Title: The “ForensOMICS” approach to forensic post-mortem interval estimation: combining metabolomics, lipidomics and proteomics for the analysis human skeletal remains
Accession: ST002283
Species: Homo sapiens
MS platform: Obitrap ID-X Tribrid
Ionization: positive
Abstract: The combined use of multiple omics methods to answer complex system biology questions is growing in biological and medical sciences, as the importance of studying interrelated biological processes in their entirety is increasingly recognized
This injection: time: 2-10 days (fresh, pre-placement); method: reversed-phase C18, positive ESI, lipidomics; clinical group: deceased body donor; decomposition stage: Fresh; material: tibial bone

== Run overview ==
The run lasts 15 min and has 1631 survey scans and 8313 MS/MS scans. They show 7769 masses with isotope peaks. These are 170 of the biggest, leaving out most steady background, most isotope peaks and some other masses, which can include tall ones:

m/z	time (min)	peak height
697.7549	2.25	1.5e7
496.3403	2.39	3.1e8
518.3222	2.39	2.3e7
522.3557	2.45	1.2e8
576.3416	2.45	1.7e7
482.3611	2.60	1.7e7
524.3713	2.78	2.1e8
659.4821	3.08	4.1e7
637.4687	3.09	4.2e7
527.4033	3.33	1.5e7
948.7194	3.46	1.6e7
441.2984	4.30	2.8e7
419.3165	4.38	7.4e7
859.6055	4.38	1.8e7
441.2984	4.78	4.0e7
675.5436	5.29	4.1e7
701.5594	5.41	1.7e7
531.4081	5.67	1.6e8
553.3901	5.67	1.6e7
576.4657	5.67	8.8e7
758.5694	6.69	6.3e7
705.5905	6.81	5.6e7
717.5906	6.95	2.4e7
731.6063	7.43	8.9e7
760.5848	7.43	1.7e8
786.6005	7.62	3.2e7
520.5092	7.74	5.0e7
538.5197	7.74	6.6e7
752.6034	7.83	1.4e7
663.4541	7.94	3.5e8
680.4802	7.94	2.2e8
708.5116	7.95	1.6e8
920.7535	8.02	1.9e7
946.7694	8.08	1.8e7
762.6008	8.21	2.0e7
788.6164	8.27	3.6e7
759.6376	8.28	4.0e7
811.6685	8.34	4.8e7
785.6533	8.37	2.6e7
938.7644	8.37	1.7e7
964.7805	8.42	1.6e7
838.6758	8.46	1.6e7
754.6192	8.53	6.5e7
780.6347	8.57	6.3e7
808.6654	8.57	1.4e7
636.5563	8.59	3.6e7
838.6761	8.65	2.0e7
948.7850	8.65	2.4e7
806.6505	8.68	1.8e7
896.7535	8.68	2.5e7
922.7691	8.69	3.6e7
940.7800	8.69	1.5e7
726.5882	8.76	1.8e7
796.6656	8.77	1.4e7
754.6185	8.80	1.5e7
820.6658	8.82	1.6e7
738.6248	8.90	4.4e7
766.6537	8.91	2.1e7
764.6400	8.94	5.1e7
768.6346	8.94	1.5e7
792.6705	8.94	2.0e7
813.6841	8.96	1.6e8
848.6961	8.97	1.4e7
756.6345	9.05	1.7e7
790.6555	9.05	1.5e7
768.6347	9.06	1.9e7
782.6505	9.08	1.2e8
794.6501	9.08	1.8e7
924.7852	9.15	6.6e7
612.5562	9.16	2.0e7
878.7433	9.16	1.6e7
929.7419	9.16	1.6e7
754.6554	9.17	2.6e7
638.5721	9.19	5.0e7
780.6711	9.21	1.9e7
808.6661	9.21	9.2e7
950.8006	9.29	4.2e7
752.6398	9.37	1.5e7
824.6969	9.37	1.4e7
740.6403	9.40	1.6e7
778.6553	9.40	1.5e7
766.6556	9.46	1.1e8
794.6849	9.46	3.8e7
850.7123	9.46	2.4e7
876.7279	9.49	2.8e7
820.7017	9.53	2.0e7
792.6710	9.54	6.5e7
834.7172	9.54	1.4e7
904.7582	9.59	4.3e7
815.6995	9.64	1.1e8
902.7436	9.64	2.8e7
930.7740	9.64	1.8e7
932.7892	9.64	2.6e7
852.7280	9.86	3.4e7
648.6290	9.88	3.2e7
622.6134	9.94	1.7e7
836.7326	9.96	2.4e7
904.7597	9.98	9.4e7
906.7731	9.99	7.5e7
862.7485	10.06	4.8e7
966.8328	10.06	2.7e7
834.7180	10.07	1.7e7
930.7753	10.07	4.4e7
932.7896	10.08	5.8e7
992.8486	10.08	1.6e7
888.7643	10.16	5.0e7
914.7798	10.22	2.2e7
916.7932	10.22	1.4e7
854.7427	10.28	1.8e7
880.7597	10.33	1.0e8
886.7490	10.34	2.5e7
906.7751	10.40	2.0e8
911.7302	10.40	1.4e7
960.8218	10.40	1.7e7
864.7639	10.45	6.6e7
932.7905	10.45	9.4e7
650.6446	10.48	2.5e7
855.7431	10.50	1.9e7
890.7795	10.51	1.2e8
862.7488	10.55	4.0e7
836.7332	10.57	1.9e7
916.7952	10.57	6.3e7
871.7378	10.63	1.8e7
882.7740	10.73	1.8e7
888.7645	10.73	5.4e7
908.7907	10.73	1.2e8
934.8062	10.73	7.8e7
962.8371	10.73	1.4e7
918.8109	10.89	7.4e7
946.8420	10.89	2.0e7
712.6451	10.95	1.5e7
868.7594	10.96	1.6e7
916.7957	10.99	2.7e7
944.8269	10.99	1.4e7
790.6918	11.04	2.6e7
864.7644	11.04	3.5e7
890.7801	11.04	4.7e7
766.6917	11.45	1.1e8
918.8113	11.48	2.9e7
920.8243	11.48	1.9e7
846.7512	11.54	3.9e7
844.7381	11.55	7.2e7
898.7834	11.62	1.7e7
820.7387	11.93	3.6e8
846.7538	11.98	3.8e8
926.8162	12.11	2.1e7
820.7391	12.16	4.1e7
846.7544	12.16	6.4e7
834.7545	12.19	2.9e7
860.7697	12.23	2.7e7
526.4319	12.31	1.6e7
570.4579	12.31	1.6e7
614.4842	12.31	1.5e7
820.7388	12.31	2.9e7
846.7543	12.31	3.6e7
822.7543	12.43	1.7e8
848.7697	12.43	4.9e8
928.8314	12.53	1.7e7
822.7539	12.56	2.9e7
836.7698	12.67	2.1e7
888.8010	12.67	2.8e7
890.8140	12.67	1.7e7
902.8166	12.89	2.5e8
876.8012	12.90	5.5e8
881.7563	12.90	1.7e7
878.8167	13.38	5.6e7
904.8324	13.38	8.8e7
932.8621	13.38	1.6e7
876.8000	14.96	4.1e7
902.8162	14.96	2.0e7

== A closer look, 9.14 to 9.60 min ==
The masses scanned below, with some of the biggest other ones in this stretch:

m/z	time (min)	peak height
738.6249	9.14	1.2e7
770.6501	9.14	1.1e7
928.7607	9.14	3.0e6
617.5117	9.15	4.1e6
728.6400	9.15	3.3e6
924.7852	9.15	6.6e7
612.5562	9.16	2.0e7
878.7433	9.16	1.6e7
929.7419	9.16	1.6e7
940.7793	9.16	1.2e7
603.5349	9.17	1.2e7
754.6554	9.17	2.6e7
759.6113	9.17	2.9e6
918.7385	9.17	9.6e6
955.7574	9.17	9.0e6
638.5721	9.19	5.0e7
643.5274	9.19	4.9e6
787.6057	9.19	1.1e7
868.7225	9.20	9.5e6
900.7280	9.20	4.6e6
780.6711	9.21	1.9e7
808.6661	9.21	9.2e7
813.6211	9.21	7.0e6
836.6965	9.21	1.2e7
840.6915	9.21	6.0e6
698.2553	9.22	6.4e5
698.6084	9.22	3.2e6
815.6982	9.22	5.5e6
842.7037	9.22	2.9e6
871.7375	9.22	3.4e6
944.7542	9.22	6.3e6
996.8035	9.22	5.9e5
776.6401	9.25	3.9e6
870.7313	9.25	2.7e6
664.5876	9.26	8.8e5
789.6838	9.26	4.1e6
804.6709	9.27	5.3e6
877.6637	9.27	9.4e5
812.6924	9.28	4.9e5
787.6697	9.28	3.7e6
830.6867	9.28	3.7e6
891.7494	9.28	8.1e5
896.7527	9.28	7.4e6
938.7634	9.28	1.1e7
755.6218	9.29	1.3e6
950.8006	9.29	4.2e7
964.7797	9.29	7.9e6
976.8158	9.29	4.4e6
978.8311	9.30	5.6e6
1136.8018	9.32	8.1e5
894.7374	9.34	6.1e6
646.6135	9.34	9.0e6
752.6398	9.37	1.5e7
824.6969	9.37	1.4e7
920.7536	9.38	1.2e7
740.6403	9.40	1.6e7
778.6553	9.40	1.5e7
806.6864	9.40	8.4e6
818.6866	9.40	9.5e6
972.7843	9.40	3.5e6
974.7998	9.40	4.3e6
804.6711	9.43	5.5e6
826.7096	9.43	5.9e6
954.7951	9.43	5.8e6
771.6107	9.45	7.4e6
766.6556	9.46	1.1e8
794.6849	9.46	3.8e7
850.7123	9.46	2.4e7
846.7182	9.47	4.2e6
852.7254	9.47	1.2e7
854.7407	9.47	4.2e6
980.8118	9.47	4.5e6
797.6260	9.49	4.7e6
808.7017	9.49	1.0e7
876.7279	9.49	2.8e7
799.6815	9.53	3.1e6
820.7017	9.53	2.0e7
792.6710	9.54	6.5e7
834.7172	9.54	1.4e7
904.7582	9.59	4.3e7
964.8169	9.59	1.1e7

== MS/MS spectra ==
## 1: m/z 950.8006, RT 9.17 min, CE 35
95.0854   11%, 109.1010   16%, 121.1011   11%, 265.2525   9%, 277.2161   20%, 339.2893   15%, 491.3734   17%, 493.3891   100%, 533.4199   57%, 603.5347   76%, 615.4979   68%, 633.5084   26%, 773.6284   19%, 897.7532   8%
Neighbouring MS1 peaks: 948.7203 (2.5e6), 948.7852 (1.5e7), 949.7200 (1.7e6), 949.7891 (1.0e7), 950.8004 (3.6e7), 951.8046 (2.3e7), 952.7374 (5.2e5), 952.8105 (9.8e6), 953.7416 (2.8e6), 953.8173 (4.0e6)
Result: Ion formula probably C57H108NO9+.
Peak formulas, by exact mass: m/z 95.0854 C7H11+; m/z 109.1010 C8H13+; m/z 121.1011 C9H13+; m/z 265.2525 C18H33O+; m/z 277.2161 C18H29O2+; m/z 339.2893 C21H39O3+; m/z 491.3734 C30H51O5+; m/z 493.3891 C30H53O5+; m/z 533.4199 C33H57O5+; m/z 603.5347 C39H71O4+; m/z 633.5084 C39H69O6+; m/z 897.7532 C57H101O7+

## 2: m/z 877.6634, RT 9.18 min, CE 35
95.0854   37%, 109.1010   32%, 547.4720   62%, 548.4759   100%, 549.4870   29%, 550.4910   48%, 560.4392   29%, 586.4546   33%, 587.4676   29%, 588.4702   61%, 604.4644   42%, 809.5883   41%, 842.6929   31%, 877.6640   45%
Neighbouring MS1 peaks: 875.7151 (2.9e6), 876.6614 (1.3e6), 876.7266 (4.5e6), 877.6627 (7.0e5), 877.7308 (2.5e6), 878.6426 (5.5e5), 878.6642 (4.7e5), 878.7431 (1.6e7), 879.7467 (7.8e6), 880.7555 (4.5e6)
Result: Low-mass fragments fit 109.1010 C8H13+, 95.0854 C7H11+. No formula scored well. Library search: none. The spectrum may be mixed.

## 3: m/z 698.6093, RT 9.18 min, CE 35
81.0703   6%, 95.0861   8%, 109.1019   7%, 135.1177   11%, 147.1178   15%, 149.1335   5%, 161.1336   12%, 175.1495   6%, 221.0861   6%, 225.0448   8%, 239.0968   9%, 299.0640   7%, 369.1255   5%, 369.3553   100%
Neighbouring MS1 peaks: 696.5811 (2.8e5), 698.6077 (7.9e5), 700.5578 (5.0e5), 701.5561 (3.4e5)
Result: Ion formula probably C45H80NO4+. This scan alone may not settle the call. Much of the strong signal is not assigned to this ion.

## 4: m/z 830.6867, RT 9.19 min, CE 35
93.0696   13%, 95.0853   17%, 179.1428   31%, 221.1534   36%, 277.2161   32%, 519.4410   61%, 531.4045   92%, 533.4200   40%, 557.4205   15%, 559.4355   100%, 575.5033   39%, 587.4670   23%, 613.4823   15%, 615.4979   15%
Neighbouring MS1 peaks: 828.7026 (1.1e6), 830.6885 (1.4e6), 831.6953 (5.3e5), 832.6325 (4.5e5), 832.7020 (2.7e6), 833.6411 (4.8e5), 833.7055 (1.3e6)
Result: Ion C51H92NO7+, likely [M+NH4]+ of C51H88O7; structure open. Confidence 0.80.
Peak formulas, by exact mass: m/z 93.0696 C7H9+; m/z 95.0853 C7H11+; m/z 179.1428 C12H19O+; m/z 221.1534 C14H21O2+; m/z 277.2161 C18H29O2+; m/z 519.4410 C33H59O4+; m/z 531.4045 C33H55O5+; m/z 533.4200 C33H57O5+; m/z 557.4205 C35H57O5+; m/z 559.4355 C35H59O5+; m/z 575.5033 C37H67O4+; m/z 587.4670 C37H63O5+; m/z 613.4823 C39H65O5+; m/z 615.4979 C39H67O5+

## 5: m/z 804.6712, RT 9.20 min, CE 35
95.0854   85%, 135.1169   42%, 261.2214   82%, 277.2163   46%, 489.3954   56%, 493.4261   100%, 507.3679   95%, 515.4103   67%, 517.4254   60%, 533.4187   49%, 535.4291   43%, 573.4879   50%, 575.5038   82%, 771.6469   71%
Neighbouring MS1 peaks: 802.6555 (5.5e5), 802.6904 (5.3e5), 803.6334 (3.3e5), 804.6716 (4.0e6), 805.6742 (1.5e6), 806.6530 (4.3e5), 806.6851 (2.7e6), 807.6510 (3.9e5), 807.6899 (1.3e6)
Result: Ion formula probably C49H90NO7+. Confidence 0.87.
Peak formulas, by exact mass: m/z 95.0854 C7H11+; m/z 135.1169 C10H15+; m/z 261.2214 C18H29O+; m/z 277.2163 C18H29O2+; m/z 489.3954 C31H53O4+; m/z 493.4261 C31H57O4+; m/z 507.3679 C30H51O6+; m/z 515.4103 C33H55O4+; m/z 517.4254 C33H57O4+; m/z 533.4187 C33H57O5+; m/z 573.4879 C37H65O4+; m/z 575.5038 C37H67O4+

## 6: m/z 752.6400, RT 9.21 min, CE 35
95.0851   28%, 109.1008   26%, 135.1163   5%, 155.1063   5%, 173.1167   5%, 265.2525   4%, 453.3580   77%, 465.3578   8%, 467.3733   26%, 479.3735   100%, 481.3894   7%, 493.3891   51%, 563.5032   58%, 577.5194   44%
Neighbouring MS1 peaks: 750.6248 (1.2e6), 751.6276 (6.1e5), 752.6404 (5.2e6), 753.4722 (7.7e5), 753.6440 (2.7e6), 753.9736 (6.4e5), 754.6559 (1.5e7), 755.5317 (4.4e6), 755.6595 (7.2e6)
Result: Ion formula probably C45H86NO7+.
Peak formulas, by exact mass: m/z 95.0851 C7H11+; m/z 109.1008 C8H13+; m/z 135.1163 C10H15+; m/z 155.1063 C9H15O2+; m/z 173.1167 C9H17O3+; m/z 265.2525 C18H33O+; m/z 453.3580 C27H49O5+; m/z 465.3578 C28H49O5+; m/z 467.3733 C28H51O5+; m/z 479.3735 C29H51O5+; m/z 481.3894 C29H53O5+; m/z 493.3891 C30H53O5+; m/z 563.5032 C36H67O4+; m/z 577.5194 C37H69O4+

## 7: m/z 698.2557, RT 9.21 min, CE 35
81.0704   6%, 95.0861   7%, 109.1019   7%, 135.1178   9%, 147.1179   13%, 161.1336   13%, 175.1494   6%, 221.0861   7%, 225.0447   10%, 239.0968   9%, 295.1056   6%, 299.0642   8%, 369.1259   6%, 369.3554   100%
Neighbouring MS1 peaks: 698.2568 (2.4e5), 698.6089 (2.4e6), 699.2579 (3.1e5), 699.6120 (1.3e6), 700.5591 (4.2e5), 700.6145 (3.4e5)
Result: Low-mass fragments fit 95.0861 C7H11+, 81.0704 C6H9+. No formula scored well. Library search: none. The spectrum may be mixed.

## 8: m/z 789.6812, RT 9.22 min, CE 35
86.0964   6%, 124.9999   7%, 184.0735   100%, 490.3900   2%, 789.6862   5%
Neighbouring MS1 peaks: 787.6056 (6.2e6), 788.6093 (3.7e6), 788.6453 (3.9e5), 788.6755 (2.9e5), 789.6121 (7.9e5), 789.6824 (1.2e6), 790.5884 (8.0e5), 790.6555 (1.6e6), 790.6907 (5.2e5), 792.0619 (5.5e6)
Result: Fragments are those of a sphingomyelin. Mass fits SM 40:0;O2, C45H93N2O6P, as [M+H]+.
Peak formulas, by exact mass: m/z 86.0964 C5H12N+; m/z 124.9999 C2H6O4P+; m/z 184.0735 C5H15NO4P+; m/z 789.6862 C45H94N2O6P+ (precursor)

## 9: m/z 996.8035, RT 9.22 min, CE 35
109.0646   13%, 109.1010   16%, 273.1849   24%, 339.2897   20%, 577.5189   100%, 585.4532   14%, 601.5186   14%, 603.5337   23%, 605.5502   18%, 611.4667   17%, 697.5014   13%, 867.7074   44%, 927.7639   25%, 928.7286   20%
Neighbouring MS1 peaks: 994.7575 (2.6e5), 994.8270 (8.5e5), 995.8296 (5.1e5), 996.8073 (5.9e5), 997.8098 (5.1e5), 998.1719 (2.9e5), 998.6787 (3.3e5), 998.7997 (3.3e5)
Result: Low-mass fragments fit 109.1010 C8H13+, 109.0646 C7H9O+. No formula scored well. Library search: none.

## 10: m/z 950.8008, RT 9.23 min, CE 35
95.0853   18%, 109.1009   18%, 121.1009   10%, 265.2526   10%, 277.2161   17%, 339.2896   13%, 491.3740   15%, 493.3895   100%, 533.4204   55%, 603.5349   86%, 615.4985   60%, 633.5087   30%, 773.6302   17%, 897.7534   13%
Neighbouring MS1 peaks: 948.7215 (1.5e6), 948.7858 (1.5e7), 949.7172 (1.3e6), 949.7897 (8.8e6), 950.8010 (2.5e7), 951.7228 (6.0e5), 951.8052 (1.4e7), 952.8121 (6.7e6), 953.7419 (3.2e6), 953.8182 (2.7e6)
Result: Ion formula probably C57H108NO9+.
Peak formulas, by exact mass: m/z 95.0853 C7H11+; m/z 109.1009 C8H13+; m/z 121.1009 C9H13+; m/z 265.2526 C18H33O+; m/z 277.2161 C18H29O2+; m/z 339.2896 C21H39O3+; m/z 491.3740 C30H51O5+; m/z 493.3895 C30H53O5+; m/z 533.4204 C33H57O5+; m/z 603.5349 C39H71O4+; m/z 633.5087 C39H69O6+; m/z 897.7534 C57H101O7+

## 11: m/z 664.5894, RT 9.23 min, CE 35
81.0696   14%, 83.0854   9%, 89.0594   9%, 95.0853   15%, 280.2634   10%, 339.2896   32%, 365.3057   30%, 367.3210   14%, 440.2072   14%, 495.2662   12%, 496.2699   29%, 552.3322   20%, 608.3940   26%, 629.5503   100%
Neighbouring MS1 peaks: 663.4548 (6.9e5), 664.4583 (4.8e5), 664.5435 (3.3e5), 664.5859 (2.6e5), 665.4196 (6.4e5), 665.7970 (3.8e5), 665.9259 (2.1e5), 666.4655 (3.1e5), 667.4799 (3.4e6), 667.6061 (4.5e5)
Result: Ion C41H78NO5+, likely [M+NH4]+ of C41H74O5; structure open. Confidence 0.95. Likely class: Glycerolipids.
Peak formulas, by exact mass: m/z 81.0696 C6H9+; m/z 83.0854 C6H11+; m/z 95.0853 C7H11+; m/z 280.2634 C18H34NO+; m/z 339.2896 C21H39O3+; m/z 365.3057 C23H41O3+; m/z 367.3210 C23H43O3+; m/z 629.5503 C41H73O4+

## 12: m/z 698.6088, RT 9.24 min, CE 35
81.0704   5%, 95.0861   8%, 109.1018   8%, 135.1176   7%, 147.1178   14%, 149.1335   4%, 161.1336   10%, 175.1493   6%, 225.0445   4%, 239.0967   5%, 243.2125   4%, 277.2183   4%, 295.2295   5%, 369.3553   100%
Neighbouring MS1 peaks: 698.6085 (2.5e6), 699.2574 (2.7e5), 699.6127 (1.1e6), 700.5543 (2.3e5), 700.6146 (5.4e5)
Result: Ion formula probably C45H80NO4+. This scan alone may not settle the call. Much of the strong signal is not assigned to this ion.

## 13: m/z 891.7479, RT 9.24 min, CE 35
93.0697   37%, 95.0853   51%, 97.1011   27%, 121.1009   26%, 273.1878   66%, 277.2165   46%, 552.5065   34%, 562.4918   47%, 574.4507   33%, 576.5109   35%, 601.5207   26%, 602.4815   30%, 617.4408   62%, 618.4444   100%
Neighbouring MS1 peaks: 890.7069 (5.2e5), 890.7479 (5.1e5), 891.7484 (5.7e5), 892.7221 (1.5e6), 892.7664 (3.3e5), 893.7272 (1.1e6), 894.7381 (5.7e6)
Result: Ion formula probably C50H104N2O8P+. Another ion of the same compound would help confirm this.

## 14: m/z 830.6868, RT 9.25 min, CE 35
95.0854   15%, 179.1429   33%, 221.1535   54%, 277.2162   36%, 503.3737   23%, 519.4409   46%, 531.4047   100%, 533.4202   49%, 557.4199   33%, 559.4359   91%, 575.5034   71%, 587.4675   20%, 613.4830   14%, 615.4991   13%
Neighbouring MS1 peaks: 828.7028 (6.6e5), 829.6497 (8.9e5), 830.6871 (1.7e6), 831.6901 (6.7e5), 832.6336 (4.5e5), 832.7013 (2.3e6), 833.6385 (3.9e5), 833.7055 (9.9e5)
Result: Ion C51H92NO7+, likely [M+NH4]+ of C51H88O7; structure open. Confidence 0.81.
Peak formulas, by exact mass: m/z 95.0854 C7H11+; m/z 179.1429 C12H19O+; m/z 221.1535 C14H21O2+; m/z 277.2162 C18H29O2+; m/z 503.3737 C31H51O5+; m/z 519.4409 C33H59O4+; m/z 531.4047 C33H55O5+; m/z 533.4202 C33H57O5+; m/z 557.4199 C35H57O5+; m/z 559.4359 C35H59O5+; m/z 575.5034 C37H67O4+; m/z 587.4675 C37H63O5+; m/z 613.4830 C39H65O5+; m/z 615.4991 C39H67O5+

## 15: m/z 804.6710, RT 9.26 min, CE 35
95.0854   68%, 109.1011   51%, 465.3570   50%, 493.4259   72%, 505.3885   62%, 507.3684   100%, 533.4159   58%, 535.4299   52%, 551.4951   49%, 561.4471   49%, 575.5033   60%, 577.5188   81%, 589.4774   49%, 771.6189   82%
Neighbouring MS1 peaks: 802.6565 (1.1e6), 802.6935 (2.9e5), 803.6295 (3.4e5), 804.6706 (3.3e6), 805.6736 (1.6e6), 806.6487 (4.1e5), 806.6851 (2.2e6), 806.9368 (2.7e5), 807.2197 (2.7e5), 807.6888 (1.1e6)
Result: Ion formula probably C49H90NO7+.
Peak formulas, by exact mass: m/z 95.0854 C7H11+; m/z 109.1011 C8H13+; m/z 465.3570 C28H49O5+; m/z 493.4259 C31H57O4+; m/z 505.3885 C31H53O5+; m/z 507.3684 C30H51O6+; m/z 575.5033 C37H67O4+; m/z 577.5188 C37H69O4+

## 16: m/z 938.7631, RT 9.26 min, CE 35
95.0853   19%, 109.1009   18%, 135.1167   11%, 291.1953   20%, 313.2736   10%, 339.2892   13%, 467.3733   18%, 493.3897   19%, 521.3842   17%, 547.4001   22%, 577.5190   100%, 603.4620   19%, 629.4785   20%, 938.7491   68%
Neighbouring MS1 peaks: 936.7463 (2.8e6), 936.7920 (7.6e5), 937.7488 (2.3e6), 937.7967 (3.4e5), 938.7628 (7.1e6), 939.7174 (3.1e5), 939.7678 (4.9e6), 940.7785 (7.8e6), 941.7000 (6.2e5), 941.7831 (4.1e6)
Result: Low-mass fragments fit 135.1167 C10H15+, 109.1009 C8H13+, 95.0853 C7H11+. No formula scored well. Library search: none.

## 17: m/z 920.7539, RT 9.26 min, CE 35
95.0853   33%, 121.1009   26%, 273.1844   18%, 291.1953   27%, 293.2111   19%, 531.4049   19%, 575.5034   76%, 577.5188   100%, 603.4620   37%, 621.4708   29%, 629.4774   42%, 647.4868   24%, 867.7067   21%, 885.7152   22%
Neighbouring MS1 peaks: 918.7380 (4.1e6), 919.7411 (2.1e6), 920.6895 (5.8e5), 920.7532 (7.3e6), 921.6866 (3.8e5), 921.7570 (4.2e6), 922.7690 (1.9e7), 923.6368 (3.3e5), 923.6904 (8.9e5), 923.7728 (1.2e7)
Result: Ion formula probably C55H102NO9+.
Peak formulas, by exact mass: m/z 95.0853 C7H11+; m/z 121.1009 C9H13+; m/z 273.1844 C18H25O2+; m/z 291.1953 C18H27O3+; m/z 293.2111 C18H29O3+; m/z 531.4049 C33H55O5+; m/z 575.5034 C37H67O4+; m/z 577.5188 C37H69O4+; m/z 603.4620 C37H63O6+; m/z 621.4708 C37H65O7+; m/z 647.4868 C39H67O7+; m/z 867.7067 C55H95O7+; m/z 885.7152 C55H97O8+

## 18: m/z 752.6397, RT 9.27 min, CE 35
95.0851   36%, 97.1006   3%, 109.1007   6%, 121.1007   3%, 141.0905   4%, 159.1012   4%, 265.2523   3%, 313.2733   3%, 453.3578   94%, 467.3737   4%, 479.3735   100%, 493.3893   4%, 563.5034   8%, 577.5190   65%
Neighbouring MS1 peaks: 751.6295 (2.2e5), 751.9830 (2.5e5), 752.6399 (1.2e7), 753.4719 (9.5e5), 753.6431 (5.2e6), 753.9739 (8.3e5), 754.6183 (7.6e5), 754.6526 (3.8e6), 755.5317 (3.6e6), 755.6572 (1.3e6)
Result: Ion formula probably C45H86NO7+.
Peak formulas, by exact mass: m/z 95.0851 C7H11+; m/z 109.1007 C8H13+; m/z 453.3578 C27H49O5+; m/z 479.3735 C29H51O5+; m/z 493.3893 C30H53O5+; m/z 563.5034 C36H67O4+; m/z 577.5190 C37H69O4+

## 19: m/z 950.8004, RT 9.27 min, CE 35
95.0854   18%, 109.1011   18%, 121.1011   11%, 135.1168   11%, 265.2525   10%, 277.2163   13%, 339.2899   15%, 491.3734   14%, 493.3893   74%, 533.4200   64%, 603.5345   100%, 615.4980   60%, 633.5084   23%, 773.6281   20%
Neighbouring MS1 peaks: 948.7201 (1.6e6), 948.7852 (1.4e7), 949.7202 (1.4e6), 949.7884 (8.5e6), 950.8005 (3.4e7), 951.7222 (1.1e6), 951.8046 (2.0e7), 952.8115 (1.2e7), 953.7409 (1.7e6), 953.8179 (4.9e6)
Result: Ion formula probably C57H108NO9+.
Peak formulas, by exact mass: m/z 95.0854 C7H11+; m/z 109.1011 C8H13+; m/z 121.1011 C9H13+; m/z 135.1168 C10H15+; m/z 265.2525 C18H33O+; m/z 277.2163 C18H29O2+; m/z 339.2899 C21H39O3+; m/z 491.3734 C30H51O5+; m/z 493.3893 C30H53O5+; m/z 533.4200 C33H57O5+; m/z 603.5345 C39H71O4+; m/z 633.5084 C39H69O6+

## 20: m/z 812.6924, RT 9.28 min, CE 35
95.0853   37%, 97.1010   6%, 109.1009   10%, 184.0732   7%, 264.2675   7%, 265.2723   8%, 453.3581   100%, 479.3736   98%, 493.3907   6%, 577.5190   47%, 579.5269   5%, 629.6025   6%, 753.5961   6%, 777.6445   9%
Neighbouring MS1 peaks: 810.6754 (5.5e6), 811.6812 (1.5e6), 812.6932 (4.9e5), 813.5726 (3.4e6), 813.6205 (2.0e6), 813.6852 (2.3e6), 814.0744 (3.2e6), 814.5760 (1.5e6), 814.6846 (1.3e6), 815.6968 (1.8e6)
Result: A weak lead: HexCer 42:1;O3, C48H93NO9, [M+H-H2O]+. The selected precursor is its M+2 isotope peak. Confidence 0.52.

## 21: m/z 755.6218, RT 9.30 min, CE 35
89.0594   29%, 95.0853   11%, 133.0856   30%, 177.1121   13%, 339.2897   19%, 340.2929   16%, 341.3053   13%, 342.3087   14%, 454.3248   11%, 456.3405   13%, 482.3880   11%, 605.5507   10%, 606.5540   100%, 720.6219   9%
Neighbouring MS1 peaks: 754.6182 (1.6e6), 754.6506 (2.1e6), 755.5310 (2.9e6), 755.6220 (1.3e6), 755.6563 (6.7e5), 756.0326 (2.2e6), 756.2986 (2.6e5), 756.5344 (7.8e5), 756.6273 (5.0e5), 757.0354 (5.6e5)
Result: Low-mass fragments fit 95.0853 C7H11+, 89.0594 C4H9O2+. Possible markers: 89.0594 (polyethylene glycol unit). No formula scored well. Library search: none. The spectrum may be mixed.

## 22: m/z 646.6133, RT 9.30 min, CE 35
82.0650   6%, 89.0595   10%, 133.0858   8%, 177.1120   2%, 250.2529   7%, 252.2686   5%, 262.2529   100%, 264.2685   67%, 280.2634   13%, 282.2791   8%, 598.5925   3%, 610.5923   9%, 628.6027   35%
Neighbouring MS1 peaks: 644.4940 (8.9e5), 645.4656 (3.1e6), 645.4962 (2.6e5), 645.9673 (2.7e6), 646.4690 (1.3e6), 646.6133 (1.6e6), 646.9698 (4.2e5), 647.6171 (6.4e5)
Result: Lipid Cer 42:3;O2 (C42H79NO3, [M+H]+); chains and positions are not fixed. Confidence 0.98.
Peak formulas, by exact mass: m/z 82.0650 C5H8N+; m/z 250.2529 C17H32N+; m/z 252.2686 C17H34N+; m/z 262.2529 C18H32N+; m/z 264.2685 C18H34N+; m/z 280.2634 C18H34NO+; m/z 282.2791 C18H36NO+; m/z 610.5923 C42H76NO+; m/z 628.6027 C42H78NO2+

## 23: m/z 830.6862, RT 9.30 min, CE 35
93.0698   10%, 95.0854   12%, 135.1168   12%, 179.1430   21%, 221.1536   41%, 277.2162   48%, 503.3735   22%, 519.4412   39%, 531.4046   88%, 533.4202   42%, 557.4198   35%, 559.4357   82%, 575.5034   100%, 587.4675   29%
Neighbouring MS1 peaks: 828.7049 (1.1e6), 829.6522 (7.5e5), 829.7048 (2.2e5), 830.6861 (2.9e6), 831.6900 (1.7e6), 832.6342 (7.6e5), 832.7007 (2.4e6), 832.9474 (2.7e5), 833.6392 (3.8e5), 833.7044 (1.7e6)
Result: Ion C51H92NO7+, likely [M+NH4]+ of C51H88O7; structure open. Confidence 0.81. Likely class: Glycerolipids.
Peak formulas, by exact mass: m/z 93.0698 C7H9+; m/z 95.0854 C7H11+; m/z 135.1168 C10H15+; m/z 179.1430 C12H19O+; m/z 221.1536 C14H21O2+; m/z 277.2162 C18H29O2+; m/z 503.3735 C31H51O5+; m/z 519.4412 C33H59O4+; m/z 531.4046 C33H55O5+; m/z 533.4202 C33H57O5+; m/z 557.4198 C35H57O5+; m/z 559.4357 C35H59O5+; m/z 575.5034 C37H67O4+; m/z 587.4675 C37H63O5+

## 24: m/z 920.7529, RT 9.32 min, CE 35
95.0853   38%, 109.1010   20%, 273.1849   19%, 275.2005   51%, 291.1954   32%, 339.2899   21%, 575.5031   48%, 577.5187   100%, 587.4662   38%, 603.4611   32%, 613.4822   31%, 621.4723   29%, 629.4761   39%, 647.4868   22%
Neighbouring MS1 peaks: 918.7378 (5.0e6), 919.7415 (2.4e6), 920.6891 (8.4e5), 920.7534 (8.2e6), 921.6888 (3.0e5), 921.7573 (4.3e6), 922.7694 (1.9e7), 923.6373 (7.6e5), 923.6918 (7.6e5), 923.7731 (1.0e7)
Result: Ion C55H102NO9+, likely [M+NH4]+ of C55H98O9; structure open. Confidence 0.86.
Peak formulas, by exact mass: m/z 95.0853 C7H11+; m/z 109.1010 C8H13+; m/z 273.1849 C18H25O2+; m/z 275.2005 C18H27O2+; m/z 291.1954 C18H27O3+; m/z 339.2899 C21H39O3+; m/z 575.5031 C37H67O4+; m/z 577.5187 C37H69O4+; m/z 587.4662 C37H63O5+; m/z 603.4611 C37H63O6+; m/z 621.4723 C37H65O7+; m/z 647.4868 C39H67O7+

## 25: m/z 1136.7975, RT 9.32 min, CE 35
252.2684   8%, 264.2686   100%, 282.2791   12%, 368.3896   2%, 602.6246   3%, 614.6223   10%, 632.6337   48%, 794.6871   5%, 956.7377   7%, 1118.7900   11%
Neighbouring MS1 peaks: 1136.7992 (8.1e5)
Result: Ion C60H114NO18+, likely [M+H]+ of C60H113NO18; structure open. Confidence 0.99. Likely class: Sphingolipids.
Peak formulas, by exact mass: m/z 252.2684 C17H34N+; m/z 264.2686 C18H34N+; m/z 282.2791 C18H36NO+; m/z 632.6337 C42H82NO2+; m/z 794.6871 C48H92NO7+; m/z 956.7377 C54H102NO12+; m/z 1118.7900 C60H112NO17+
Ranked candidates for C60H113NO18 [M+H]+: CCCCCCCCCCCCCC=CC(O)C(COC1OC(CO)C(OC2OC(CO)C(OC3OC(CO)C(O)C(O)C3O)C(O)C2O)C(O)C1O)NC(=O)CCCCCCCCCCCCCCCCCCCCCCC 22%; CCCCCCCCCCCCCC=CC(O)C(COC1OC(CO)C(O)C(OC2OC(CO)C(O)C(O)C2O)C1OC1OC(CO)C(O)C(O)C1O)NC(=O)CCCCCCCCCCCCCCCCCCCCCCC 11%; CCCCCCCCCCCCCC=CC(O)C(COC1OC(COC2OC(CO)C(OC3OC(CO)C(O)C(O)C3O)C(O)C2O)C(O)C(O)C1O)NC(=O)CCCCCCCCCCCCCCCCCCCCCCC 9%; iGb3Cer d18:1/24:0, CCCCCCCCCCCCCC=CC(O)C(COC1OC(CO)C(OC2OC(CO)C(O)C(OC3OC(CO)C(O)C(O)C3O)C2O)C(O)C1O)NC(=O)CCCCCCCCCCCCCCCCCCCCCCC 8%; other 50%

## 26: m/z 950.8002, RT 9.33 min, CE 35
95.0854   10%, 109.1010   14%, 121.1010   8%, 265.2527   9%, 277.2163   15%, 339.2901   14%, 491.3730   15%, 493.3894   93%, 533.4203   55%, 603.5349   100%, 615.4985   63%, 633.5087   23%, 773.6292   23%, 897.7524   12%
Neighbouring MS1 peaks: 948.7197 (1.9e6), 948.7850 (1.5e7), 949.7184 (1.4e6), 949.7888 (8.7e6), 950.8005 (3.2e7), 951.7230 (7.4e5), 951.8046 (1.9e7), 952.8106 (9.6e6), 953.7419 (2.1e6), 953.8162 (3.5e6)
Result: Ion formula probably C57H108NO9+.
Peak formulas, by exact mass: m/z 95.0854 C7H11+; m/z 109.1010 C8H13+; m/z 121.1010 C9H13+; m/z 265.2527 C18H33O+; m/z 277.2163 C18H29O2+; m/z 339.2901 C21H39O3+; m/z 491.3730 C30H51O5+; m/z 493.3894 C30H53O5+; m/z 533.4203 C33H57O5+; m/z 603.5349 C39H71O4+; m/z 633.5087 C39H69O6+; m/z 897.7524 C57H101O7+

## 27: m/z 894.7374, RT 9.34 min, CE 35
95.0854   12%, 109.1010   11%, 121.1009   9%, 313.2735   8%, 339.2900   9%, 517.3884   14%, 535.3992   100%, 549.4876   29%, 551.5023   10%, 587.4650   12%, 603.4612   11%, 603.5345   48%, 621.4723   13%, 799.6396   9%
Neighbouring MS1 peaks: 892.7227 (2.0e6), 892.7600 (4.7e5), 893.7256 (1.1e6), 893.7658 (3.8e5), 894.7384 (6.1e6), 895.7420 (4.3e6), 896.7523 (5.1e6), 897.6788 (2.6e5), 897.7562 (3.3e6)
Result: Low-mass fragments fit 121.1009 C9H13+, 109.1010 C8H13+, 95.0854 C7H11+. No formula scored well. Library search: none.

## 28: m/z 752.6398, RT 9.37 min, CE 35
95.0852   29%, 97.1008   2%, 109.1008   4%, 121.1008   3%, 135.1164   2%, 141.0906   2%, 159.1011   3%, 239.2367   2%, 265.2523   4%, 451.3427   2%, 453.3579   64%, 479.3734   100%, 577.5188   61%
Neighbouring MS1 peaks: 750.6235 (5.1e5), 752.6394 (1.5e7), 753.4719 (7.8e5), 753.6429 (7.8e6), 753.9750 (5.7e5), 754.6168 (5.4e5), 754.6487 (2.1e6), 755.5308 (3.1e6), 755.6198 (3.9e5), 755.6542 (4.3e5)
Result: Ion formula probably C45H86NO7+.
Peak formulas, by exact mass: m/z 95.0852 C7H11+; m/z 265.2523 C18H33O+; m/z 453.3579 C27H49O5+; m/z 479.3734 C29H51O5+; m/z 577.5188 C37H69O4+

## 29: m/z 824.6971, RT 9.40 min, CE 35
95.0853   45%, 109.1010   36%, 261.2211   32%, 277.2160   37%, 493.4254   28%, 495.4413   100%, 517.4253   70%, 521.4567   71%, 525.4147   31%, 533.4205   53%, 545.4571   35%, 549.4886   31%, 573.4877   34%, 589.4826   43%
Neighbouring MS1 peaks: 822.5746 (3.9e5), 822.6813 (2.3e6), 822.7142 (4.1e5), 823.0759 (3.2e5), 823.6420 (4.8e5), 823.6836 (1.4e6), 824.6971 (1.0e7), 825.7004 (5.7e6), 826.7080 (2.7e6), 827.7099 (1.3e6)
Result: Ion formula probably C49H94NO8+.
Peak formulas, by exact mass: m/z 95.0853 C7H11+; m/z 109.1010 C8H13+; m/z 261.2211 C18H29O+; m/z 277.2160 C18H29O2+; m/z 493.4254 C31H57O4+; m/z 495.4413 C31H59O4+; m/z 521.4567 C33H61O4+; m/z 525.4147 C31H57O6+; m/z 549.4886 C35H65O4+

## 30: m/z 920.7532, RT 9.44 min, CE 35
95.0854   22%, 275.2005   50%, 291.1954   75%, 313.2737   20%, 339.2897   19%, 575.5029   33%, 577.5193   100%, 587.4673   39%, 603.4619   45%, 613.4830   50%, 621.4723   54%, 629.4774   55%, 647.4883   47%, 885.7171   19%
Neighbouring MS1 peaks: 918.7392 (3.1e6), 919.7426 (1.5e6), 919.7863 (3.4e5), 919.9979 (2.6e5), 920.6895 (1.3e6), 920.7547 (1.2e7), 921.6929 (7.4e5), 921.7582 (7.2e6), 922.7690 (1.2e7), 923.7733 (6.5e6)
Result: Ion C55H102NO9+, likely [M+NH4]+ of C55H98O9; structure open. Confidence 0.86.
Peak formulas, by exact mass: m/z 95.0854 C7H11+; m/z 275.2005 C18H27O2+; m/z 291.1954 C18H27O3+; m/z 313.2737 C19H37O3+; m/z 339.2897 C21H39O3+; m/z 575.5029 C37H67O4+; m/z 577.5193 C37H69O4+; m/z 587.4673 C37H63O5+; m/z 603.4619 C37H63O6+; m/z 621.4723 C37H65O7+; m/z 647.4883 C39H67O7+; m/z 885.7171 C55H97O8+

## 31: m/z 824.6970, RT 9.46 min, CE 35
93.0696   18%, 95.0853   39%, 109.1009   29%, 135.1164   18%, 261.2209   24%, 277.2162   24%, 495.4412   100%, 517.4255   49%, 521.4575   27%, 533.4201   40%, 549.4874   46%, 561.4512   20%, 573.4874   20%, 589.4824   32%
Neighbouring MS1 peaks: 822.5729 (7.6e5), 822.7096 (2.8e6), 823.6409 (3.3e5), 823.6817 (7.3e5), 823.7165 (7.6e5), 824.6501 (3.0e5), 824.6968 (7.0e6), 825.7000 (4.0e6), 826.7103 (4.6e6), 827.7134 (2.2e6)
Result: Ion formula probably C49H94NO8+.
Peak formulas, by exact mass: m/z 93.0696 C7H9+; m/z 95.0853 C7H11+; m/z 109.1009 C8H13+; m/z 135.1164 C10H15+; m/z 261.2209 C18H29O+; m/z 277.2162 C18H29O2+; m/z 495.4412 C31H59O4+; m/z 521.4575 C33H61O4+; m/z 549.4874 C35H65O4+

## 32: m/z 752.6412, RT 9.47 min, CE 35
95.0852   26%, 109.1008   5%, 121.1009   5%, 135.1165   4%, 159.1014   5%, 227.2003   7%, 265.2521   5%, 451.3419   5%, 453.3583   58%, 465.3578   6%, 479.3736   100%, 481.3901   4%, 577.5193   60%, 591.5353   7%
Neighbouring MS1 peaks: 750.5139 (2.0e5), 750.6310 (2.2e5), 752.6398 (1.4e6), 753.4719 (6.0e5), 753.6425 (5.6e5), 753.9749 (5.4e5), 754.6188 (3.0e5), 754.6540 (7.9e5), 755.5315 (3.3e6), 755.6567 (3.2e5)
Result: Ion formula probably C45H86NO7+.
Peak formulas, by exact mass: m/z 95.0852 C7H11+; m/z 109.1008 C8H13+; m/z 121.1009 C9H13+; m/z 135.1165 C10H15+; m/z 159.1014 C8H15O3+; m/z 227.2003 C14H27O2+; m/z 265.2521 C18H33O+; m/z 451.3419 C27H47O5+; m/z 453.3583 C27H49O5+; m/z 465.3578 C28H49O5+; m/z 479.3736 C29H51O5+; m/z 577.5193 C37H69O4+; m/z 591.5353 C38H71O4+

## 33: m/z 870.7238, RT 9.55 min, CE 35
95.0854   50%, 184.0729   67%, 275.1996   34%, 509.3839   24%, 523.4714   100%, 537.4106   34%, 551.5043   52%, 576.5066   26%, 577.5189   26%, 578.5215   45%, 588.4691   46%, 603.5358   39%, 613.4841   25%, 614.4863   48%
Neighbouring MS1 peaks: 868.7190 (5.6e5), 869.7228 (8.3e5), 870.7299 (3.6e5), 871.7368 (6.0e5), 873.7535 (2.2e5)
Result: Low-mass fragments fit 95.0854 C7H11+. No formula scored well. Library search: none.

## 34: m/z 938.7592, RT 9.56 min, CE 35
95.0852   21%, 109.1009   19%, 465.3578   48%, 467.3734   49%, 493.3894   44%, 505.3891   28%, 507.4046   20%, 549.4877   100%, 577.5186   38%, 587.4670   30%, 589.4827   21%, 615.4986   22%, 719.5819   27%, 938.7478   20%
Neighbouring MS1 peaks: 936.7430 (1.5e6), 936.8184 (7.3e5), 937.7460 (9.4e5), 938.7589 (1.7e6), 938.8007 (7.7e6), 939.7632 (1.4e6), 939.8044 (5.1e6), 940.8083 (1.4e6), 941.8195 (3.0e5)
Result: Low-mass fragments fit 109.1009 C8H13+, 95.0852 C7H11+. No formula scored well. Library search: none. The spectrum may be mixed.

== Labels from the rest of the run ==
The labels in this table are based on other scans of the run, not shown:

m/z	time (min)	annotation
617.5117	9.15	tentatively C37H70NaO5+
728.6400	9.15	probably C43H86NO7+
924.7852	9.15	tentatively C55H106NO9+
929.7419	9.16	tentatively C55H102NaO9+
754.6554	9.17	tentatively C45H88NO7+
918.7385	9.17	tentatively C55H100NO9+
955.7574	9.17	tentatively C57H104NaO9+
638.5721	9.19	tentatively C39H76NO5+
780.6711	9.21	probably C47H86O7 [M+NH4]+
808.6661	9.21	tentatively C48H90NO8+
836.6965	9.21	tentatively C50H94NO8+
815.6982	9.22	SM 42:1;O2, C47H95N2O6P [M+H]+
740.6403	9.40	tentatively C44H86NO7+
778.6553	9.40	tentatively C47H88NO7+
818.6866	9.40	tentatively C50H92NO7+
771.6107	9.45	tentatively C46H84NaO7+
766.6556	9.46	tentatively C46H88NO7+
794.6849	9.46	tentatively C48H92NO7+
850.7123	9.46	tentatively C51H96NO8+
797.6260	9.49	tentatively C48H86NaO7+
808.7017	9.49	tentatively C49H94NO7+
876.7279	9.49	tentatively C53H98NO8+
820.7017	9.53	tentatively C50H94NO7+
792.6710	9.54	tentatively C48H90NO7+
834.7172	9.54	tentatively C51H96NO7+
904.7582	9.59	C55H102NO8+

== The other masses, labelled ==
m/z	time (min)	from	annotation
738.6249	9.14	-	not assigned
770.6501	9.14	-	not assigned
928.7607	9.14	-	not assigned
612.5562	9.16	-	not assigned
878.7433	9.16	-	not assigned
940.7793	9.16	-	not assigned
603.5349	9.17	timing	probably [M+H-H2O]+ of the molecule that gives 638.5721 (tentatively C39H72O5)
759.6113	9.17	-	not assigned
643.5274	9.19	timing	probably [M+Na]+ of the molecule that gives 638.5721 (tentatively C39H72O5)
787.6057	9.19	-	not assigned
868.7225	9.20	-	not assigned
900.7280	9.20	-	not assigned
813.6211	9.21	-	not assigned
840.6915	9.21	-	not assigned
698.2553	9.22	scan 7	not assigned
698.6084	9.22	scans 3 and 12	tentatively C45H80NO4+ (the spectrum may be mixed)
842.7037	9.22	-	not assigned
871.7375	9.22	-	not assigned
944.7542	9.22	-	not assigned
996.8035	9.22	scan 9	not assigned
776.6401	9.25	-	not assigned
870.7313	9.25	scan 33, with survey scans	probably an isotope peak of 868.7225
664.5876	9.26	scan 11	probably C41H74O5 [M+NH4]+
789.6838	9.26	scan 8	SM 40:0;O2, C45H93N2O6P [M+H]+
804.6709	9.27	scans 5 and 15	tentatively C49H90NO7+
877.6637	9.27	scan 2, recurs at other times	not assigned (perhaps background, or a peak's tail)
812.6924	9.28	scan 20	perhaps an isotope peak of C48H92NO8+
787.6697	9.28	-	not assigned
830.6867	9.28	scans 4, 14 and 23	probably C51H88O7 [M+NH4]+
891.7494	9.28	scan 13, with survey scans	probably an isotope peak of 890.7446, and not the ion that its scan alone suggests
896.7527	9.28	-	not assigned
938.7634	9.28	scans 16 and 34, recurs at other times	not assigned (perhaps background, or a peak's tail)
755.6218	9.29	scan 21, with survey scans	probably an isotope peak of 754.6181
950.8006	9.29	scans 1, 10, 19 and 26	tentatively C57H108NO9+
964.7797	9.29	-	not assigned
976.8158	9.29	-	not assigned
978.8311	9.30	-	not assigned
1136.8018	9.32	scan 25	probably C60H113NO18 [M+H]+
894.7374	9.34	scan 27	not assigned
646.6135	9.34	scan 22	Cer 42:3;O2, C42H79NO3 [M+H]+
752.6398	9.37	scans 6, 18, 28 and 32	tentatively C45H86NO7+
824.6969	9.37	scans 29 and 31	tentatively C49H94NO8+
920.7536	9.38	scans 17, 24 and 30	probably C55H98O9 [M+NH4]+
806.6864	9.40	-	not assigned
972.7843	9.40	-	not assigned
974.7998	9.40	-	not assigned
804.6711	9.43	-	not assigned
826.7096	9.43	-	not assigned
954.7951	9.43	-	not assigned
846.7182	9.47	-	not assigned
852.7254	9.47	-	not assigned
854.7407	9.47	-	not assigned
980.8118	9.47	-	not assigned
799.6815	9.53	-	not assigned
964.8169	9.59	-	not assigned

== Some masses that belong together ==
- At 9.19 min, 3 masses probably come from one molecule, C39H72O5: 638.5721 [M+NH4]+, 643.5274 [M+Na]+ and 603.5349 [M+H-H2O]+.